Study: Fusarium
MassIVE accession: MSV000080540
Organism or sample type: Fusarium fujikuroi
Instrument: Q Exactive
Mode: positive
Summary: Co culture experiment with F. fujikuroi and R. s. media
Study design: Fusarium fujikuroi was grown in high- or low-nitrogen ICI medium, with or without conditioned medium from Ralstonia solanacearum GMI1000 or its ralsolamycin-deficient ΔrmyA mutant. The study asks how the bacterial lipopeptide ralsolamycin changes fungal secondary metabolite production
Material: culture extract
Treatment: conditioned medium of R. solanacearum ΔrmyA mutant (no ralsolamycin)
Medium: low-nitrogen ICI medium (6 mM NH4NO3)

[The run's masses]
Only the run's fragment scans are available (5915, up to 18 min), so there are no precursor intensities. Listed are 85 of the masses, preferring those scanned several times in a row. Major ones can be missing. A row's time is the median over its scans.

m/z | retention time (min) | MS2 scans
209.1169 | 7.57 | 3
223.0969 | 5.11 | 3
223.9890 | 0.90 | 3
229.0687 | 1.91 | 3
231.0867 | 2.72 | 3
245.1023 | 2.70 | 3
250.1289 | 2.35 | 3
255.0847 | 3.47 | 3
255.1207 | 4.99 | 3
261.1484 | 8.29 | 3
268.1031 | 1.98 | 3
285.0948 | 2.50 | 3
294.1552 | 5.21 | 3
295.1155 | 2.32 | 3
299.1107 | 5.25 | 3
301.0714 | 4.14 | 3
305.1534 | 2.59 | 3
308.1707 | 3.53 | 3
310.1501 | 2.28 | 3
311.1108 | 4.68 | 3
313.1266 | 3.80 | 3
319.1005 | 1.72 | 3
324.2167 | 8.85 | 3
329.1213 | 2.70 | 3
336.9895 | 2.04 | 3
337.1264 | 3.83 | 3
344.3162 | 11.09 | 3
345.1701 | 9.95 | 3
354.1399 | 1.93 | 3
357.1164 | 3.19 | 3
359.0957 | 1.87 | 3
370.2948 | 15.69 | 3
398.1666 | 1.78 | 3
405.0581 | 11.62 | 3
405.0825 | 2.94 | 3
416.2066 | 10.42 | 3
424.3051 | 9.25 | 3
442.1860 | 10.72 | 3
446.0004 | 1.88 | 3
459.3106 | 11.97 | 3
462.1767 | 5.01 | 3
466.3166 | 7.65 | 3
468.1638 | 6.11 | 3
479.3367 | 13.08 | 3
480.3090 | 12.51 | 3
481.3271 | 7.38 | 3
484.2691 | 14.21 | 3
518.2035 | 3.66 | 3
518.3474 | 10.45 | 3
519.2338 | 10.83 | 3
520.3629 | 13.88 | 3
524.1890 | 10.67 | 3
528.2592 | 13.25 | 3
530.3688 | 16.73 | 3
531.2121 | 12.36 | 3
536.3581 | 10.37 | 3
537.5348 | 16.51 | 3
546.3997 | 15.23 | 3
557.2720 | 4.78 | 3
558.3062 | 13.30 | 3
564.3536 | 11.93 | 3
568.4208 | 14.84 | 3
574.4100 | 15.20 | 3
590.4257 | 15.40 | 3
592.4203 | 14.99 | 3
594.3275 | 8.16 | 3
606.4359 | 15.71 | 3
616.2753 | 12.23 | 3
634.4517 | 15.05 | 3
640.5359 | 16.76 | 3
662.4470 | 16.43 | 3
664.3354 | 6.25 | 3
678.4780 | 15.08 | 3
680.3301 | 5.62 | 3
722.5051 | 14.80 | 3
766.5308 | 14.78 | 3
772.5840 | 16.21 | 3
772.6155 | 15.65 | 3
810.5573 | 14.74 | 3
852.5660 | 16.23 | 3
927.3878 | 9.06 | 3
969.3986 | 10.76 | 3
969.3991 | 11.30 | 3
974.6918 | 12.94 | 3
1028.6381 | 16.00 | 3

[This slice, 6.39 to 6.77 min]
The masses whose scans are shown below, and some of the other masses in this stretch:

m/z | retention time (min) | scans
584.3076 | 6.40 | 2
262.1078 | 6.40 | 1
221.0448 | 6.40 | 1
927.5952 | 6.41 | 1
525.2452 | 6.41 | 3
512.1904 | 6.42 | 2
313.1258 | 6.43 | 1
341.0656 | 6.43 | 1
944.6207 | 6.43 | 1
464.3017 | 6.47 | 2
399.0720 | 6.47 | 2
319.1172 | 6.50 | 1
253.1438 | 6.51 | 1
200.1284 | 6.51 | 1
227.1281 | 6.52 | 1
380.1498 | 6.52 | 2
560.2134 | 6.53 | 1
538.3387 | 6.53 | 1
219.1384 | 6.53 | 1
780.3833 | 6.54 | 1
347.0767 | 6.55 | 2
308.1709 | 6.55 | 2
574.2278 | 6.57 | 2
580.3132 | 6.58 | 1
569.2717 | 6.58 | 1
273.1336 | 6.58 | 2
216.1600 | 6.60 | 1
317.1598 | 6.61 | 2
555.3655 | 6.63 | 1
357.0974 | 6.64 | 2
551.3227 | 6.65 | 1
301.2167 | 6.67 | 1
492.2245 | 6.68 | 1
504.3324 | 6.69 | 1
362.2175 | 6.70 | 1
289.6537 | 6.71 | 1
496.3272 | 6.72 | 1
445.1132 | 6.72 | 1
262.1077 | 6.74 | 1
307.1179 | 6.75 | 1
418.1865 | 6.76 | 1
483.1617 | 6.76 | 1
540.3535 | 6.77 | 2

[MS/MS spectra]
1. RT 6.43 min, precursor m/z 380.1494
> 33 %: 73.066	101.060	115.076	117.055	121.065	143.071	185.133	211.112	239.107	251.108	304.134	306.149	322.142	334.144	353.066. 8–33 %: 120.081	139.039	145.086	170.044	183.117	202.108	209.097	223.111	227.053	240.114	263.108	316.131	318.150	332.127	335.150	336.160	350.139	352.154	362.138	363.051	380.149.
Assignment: Ion formula C22H22NO5+; adduct and structure open. May be an in-source fragment.
Annotated peaks:
  73.066 C4H9O+
  101.060 C5H9O2+
  115.076 C6H11O2+
  117.055 C5H9O3+
  120.081 C8H10N+
  121.065 C8H9O+
  139.039 C7H7O3+
  143.071 C7H11O3+
  145.086 C7H13O3+
  183.117 C14H15+
  185.133 C14H17+
  209.097 C15H13O+
  211.112 C15H15O+
  239.107 C16H15O2+
  251.108 C17H15O2+
  263.108 C18H15O2+
  304.134 C20H18NO2+ (loss of C2H4O3)
  306.149 C20H20NO2+ (loss of C2H2O3)
  316.131 C18H20O5+•
  318.150 C21H20NO2+ (loss of CH2O3)
  334.144 C21H20NO3+ (loss of CH2O2)
  336.160 C21H22NO3+ (loss of CO2)
  350.139 C21H20NO4+ (loss of CH2O)
  352.154 C21H22NO4+ (loss of CO)
  380.149 C22H22NO5+ precursor

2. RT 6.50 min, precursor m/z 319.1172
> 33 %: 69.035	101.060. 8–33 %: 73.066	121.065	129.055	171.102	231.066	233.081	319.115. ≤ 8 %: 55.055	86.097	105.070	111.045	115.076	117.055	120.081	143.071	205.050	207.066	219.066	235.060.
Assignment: Tentative composition C17H19O6+. The call may need more than this one scan.
Ranked candidates:
  CC(=CCc1c(O)c2c(c(C)c1C=O)COC2=O)CCC(=O)O as [M+H]+ (13%)
  COc1c(C)c2c(c(O)c1CC#CCCCC(=O)O)C(=O)OC2 as [M+H]+ (7%)
  Mycochromenic acid, COc1c(C)c2c(c3c1C=CC(C)(CCC(=O)O)O3)C(=O)OC2 as [M+H]+ (5%)
  COc1c(C)c2c(c(O)c1CC=C(C)CCC(=O)O)C(=O)OC2O as [M+H-H2O]+ (in silico) (3%)
  none of these (72%)
Annotated peaks:
  55.055 C4H7+
  69.035 C4H5O+
  73.066 C4H9O+
  101.060 C5H9O2+
  105.070 C8H9+
  111.045 C6H7O2+
  115.076 C6H11O2+
  117.055 C5H9O3+
  121.065 C8H9O+
  129.055 C6H9O3+
  143.071 C7H11O3+
  171.102 C9H15O3+
  205.050 C11H9O4+
  207.066 C11H11O4+
  219.066 C12H11O4+
  231.066 C13H11O4+ (loss of C4H8O2)
  233.081 C13H13O4+ (loss of C4H6O2)

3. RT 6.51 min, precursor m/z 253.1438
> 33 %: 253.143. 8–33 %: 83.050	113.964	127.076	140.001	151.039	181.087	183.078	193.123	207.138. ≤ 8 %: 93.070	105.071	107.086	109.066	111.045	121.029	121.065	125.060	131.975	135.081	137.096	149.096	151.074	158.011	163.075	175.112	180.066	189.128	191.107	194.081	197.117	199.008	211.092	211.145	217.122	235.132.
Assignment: Possibly a dimer of the ion at 127.076. Mass differences fit C2H4O2 to 193.123, CH2O2 + H2O to 189.128, C6H10O4 to 107.086. Fragments with one fitting formula: 149.096 C10H13O+, 135.081 C9H11O+, 127.076 C7H11O2+, 125.060 C7H9O2+, 121.065 C8H9O+, 111.045 C6H7O2+, 109.066 C7H9O+, 107.086 C8H11+, 105.071 C8H9+, 93.070 C7H9+, 83.050 C5H7O+.

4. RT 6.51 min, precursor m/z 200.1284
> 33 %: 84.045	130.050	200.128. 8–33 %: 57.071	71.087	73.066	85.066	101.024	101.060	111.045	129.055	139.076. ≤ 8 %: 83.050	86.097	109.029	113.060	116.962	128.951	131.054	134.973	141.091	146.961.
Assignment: Mass differences fit C5H7NO3 to 71.087. Fragments with one fitting formula: 130.050 C5H8NO3+, 129.055 C6H9O3+, 113.060 C6H9O2+, 111.045 C6H7O2+, 101.060 C5H9O2+, 101.024 C4H5O3+, 85.066 C5H9O+, 84.045 C4H6NO+.

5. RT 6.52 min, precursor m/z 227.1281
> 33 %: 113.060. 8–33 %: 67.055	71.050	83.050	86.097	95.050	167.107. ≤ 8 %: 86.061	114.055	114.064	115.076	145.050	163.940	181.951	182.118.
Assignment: Mass differences fit C2H4O2 to 167.107. Fragments with one fitting formula: 115.076 C6H11O2+, 113.060 C6H9O2+, 95.050 C6H7O+, 86.097 C5H12N+, 83.050 C5H7O+.

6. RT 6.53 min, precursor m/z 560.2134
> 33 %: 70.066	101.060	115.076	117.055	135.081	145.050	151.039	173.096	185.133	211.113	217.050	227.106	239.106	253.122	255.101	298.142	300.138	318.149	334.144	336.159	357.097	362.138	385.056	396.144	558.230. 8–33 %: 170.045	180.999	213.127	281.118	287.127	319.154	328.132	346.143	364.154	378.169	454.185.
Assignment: Fragments with one fitting formula: 135.081 C9H11O+, 117.055 C5H9O3+, 115.076 C6H11O2+, 101.060 C5H9O2+.

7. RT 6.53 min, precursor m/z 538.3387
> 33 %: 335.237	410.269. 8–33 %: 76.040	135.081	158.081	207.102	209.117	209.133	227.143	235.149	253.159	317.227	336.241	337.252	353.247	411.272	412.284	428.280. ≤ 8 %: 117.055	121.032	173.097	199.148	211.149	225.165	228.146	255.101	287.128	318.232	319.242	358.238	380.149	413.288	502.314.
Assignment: Ion C29H48NO8+, likely [M+H]+ of C29H47NO8; structure open.

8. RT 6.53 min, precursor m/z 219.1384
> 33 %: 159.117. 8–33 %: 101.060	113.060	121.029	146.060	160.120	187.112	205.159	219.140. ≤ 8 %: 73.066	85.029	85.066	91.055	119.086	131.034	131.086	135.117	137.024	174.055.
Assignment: Ion formula C14H19O2+; adduct and structure open. May be an in-source fragment.
Annotated peaks:
  73.066 C4H9O+
  85.029 C4H5O2+
  85.066 C5H9O+
  91.055 C7H7+
  101.060 C5H9O2+
  113.060 C6H9O2+
  119.086 C9H11+
  121.029 C7H5O2+ (loss of C7H14)
  131.086 C10H11+ (loss of C4H8O2)
  135.117 C10H15+ (loss of C4H4O2)
  159.117 C12H15+ (loss of C2H4O2)
  187.112 C13H15O+ (loss of CH4O)
  219.140 C14H19O2+ precursor

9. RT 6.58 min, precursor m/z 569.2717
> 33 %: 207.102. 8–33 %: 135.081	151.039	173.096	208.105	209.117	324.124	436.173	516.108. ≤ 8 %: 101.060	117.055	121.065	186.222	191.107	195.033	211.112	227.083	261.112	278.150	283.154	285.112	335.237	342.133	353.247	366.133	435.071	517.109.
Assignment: Fragments with one fitting formula: 135.081 C9H11O+, 121.065 C8H9O+, 117.055 C5H9O3+.

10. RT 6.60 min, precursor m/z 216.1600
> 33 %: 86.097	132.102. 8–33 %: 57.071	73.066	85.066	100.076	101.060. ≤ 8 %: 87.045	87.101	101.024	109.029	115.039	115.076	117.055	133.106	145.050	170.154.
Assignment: Ion C11H22NO3+, likely [M+H]+ of C11H21NO3; structure open.
Ranked candidates for C11H21NO3 [M+H]+:
  4-methyl-2-(3-methylbutanoylamino)pentanoic acid, CC(C)CC(=O)NC(CC(C)C)C(=O)O (in silico) (5%)
  4-methyl-2-(2-methylbutanoylamino)pentanoic acid, CCC(C)C(=O)NC(CC(C)C)C(=O)O (5%)
  none of these (90%)
Annotated peaks:
  57.071 C4H9+
  73.066 C4H9O+
  85.066 C5H9O+
  86.097 C5H12N+
  87.045 C4H7O2+
  100.076 C5H10NO+
  101.024 C4H5O3+
  101.060 C5H9O2+
  109.029 C6H5O2+
  115.039 C5H7O3+
  115.076 C6H11O2+
  117.055 C5H9O3+ (loss of C6H13N)
  132.102 C6H14NO2+ (loss of C5H8O)
  170.154 C10H20NO+ (loss of CH2O2)

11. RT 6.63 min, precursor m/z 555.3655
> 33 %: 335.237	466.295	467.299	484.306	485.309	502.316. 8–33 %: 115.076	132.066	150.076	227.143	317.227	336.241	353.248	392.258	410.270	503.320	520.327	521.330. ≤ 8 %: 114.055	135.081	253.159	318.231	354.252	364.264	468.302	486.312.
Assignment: Ion C29H51N2O8+, likely [M+NH4]+ of C29H47NO8; structure open. Likely class: Steroids and steroid derivatives.
Ranked candidates for C29H47NO8 [M+NH4]+:
  CC(CCC(=O)NCC(=O)OCC(O)CO)C1CCC2C3C(=O)CC4CC(O)CCC4(C)C3CC(O)C12C (in silico) (16%)
  none of these (84%)
Annotated peaks:
  114.055 C5H8NO2+
  115.076 C6H11O2+
  132.066 C5H10NO3+
  135.081 C9H11O+
  150.076 C5H12NO4+
  227.143 C16H19O+
  253.159 C18H21O+
  392.258 C26H34NO2+
  410.270 C26H36NO3+
  466.295 C29H40NO4+
  484.306 C29H42NO5+
  502.316 C29H44NO6+ (loss of 2 H2O + NH3)
  520.327 C29H46NO7+ (loss of H2O + NH3)

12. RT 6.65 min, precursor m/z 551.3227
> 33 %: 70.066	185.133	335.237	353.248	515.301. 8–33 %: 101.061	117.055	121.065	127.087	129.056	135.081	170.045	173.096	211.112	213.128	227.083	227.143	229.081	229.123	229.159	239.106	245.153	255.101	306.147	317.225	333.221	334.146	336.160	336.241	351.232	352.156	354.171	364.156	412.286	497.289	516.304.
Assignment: Fragments with one fitting formula: 135.081 C9H11O+, 129.056 C6H9O3+, 121.065 C8H9O+, 117.055 C5H9O3+, 101.061 C5H9O2+.

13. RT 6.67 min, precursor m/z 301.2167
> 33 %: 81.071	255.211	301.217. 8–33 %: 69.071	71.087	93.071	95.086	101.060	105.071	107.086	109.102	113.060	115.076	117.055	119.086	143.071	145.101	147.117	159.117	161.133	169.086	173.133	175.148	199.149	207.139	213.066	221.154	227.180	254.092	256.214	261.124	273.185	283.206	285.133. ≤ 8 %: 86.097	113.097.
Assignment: Tentative composition C20H29O2+.
Annotated peaks:
  69.071 C5H9+
  71.087 C5H11+
  81.071 C6H9+
  93.071 C7H9+
  95.086 C7H11+
  101.060 C5H9O2+
  105.071 C8H9+
  107.086 C8H11+
  109.102 C8H13+
  113.060 C6H9O2+
  113.097 C7H13O+
  115.076 C6H11O2+
  119.086 C9H11+
  145.101 C11H13+
  147.117 C11H15+
  159.117 C12H15+
  161.133 C12H17+
  173.133 C13H17+
  175.148 C13H19+
  199.149 C15H19+
  207.139 C13H19O2+ (loss of C7H10)
  221.154 C14H21O2+ (loss of C6H8)
  227.180 C17H23+ (loss of C3H6O2)
  255.211 C19H27+ (loss of CH2O2)
  273.185 C18H25O2+ (loss of C2H4)
  283.206 C20H27O+ (loss of H2O)
  301.217 C20H29O2+ precursor

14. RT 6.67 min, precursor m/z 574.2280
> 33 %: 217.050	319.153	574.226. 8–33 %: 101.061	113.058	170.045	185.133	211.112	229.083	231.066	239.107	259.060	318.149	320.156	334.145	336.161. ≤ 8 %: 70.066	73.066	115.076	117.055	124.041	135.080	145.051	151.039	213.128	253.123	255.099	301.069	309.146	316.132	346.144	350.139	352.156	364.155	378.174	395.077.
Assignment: Fragments with one fitting formula: 117.055 C5H9O3+, 115.076 C6H11O2+, 101.061 C5H9O2+, 73.066 C4H9O+.

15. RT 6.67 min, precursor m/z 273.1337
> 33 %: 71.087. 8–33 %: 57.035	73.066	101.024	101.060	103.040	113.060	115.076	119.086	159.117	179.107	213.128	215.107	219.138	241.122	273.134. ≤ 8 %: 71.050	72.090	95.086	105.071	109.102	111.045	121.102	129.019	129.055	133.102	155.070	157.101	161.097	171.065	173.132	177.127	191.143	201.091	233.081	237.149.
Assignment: Fragments with one fitting formula: 133.102 C10H13+, 129.019 C5H5O4+, 121.102 C9H13+, 119.086 C9H11+, 115.076 C6H11O2+, 113.060 C6H9O2+, 111.045 C6H7O2+, 103.040 C4H7O3+, 101.060 C5H9O2+, 101.024 C4H5O3+.

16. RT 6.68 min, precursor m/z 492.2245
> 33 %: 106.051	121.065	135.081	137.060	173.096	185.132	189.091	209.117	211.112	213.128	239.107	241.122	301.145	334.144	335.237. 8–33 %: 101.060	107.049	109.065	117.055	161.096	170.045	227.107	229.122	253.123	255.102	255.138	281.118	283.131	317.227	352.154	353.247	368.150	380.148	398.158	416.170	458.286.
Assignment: Fragments with one fitting formula: 135.081 C9H11O+, 121.065 C8H9O+, 117.055 C5H9O3+, 109.065 C7H9O+, 107.049 C7H7O+, 106.051 C3H8NO3+, 101.060 C5H9O2+.

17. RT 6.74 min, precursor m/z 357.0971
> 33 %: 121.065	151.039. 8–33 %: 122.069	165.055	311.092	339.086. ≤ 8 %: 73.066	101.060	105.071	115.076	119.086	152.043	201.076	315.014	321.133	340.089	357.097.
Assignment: Level 4: C19H17O7+.
Annotated peaks:
  73.066 C4H9O+
  101.060 C5H9O2+
  105.071 C8H9+
  119.086 C9H11+
  121.065 C8H9O+
  151.039 C8H7O3+
  165.055 C9H9O3+
  311.092 C18H15O5+ (loss of CH2O2)
  339.086 C19H15O6+ (loss of H2O)
  357.097 C19H17O7+ precursor

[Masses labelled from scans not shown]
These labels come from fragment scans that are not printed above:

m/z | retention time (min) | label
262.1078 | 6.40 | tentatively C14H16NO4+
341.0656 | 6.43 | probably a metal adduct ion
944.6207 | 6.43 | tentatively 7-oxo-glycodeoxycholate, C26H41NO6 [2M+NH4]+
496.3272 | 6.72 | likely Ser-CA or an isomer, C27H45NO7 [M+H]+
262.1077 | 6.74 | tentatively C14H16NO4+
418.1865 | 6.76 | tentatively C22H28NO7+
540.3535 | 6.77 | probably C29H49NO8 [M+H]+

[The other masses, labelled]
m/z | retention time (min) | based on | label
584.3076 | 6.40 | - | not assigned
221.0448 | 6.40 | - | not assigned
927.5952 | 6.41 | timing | probably [2M+H]+ of the molecule that gives 944.6207 (tentatively 7-oxo-glycodeoxycholate)
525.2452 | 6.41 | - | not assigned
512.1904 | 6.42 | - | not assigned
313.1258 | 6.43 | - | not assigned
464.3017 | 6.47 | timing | probably [M+H]+ of the molecule that gives 944.6207 (tentatively 7-oxo-glycodeoxycholate)
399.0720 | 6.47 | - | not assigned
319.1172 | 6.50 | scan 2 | tentatively C17H19O6+
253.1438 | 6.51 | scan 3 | not assigned
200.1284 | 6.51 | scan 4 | not assigned
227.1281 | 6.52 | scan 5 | not assigned
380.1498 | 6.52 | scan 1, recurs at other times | probably C22H22NO5+ (perhaps background, or a peak's tail)
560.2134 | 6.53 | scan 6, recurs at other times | not assigned (perhaps background, or a peak's tail)
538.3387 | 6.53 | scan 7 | probably C29H47NO8 [M+H]+
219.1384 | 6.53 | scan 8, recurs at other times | C14H19O2+ (perhaps background, or a peak's tail)
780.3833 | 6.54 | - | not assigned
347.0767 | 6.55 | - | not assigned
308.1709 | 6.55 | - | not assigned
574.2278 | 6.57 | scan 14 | not assigned
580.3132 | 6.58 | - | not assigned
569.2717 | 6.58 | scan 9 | not assigned
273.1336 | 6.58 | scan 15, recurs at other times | not assigned (perhaps background, or a peak's tail)
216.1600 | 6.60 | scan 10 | probably C11H21NO3 [M+H]+
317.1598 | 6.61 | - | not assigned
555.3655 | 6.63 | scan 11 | probably C29H47NO8 [M+NH4]+
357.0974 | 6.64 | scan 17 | C19H17O7+
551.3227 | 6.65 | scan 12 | not assigned
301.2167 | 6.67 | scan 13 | tentatively C20H29O2+
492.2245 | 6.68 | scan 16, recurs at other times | not assigned (perhaps background, or a peak's tail)
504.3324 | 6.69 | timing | probably [M+H-2H2O]+ of the molecule that gives 540.3535 (C29H49NO8)
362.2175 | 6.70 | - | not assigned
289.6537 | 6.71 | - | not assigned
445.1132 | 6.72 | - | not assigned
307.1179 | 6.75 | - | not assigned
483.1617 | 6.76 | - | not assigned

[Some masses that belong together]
- At 6.43 min, 3 masses probably come from one molecule, tentatively 7-oxo-glycodeoxycholate (C26H41NO6): 944.6207 [2M+NH4]+, 464.3017 [M+H]+ and 927.5952 [2M+H]+.
- At 6.77 min, 2 masses probably come from one molecule, C29H49NO8: 540.3535 [M+H]+ and 504.3324 [M+H-2H2O]+.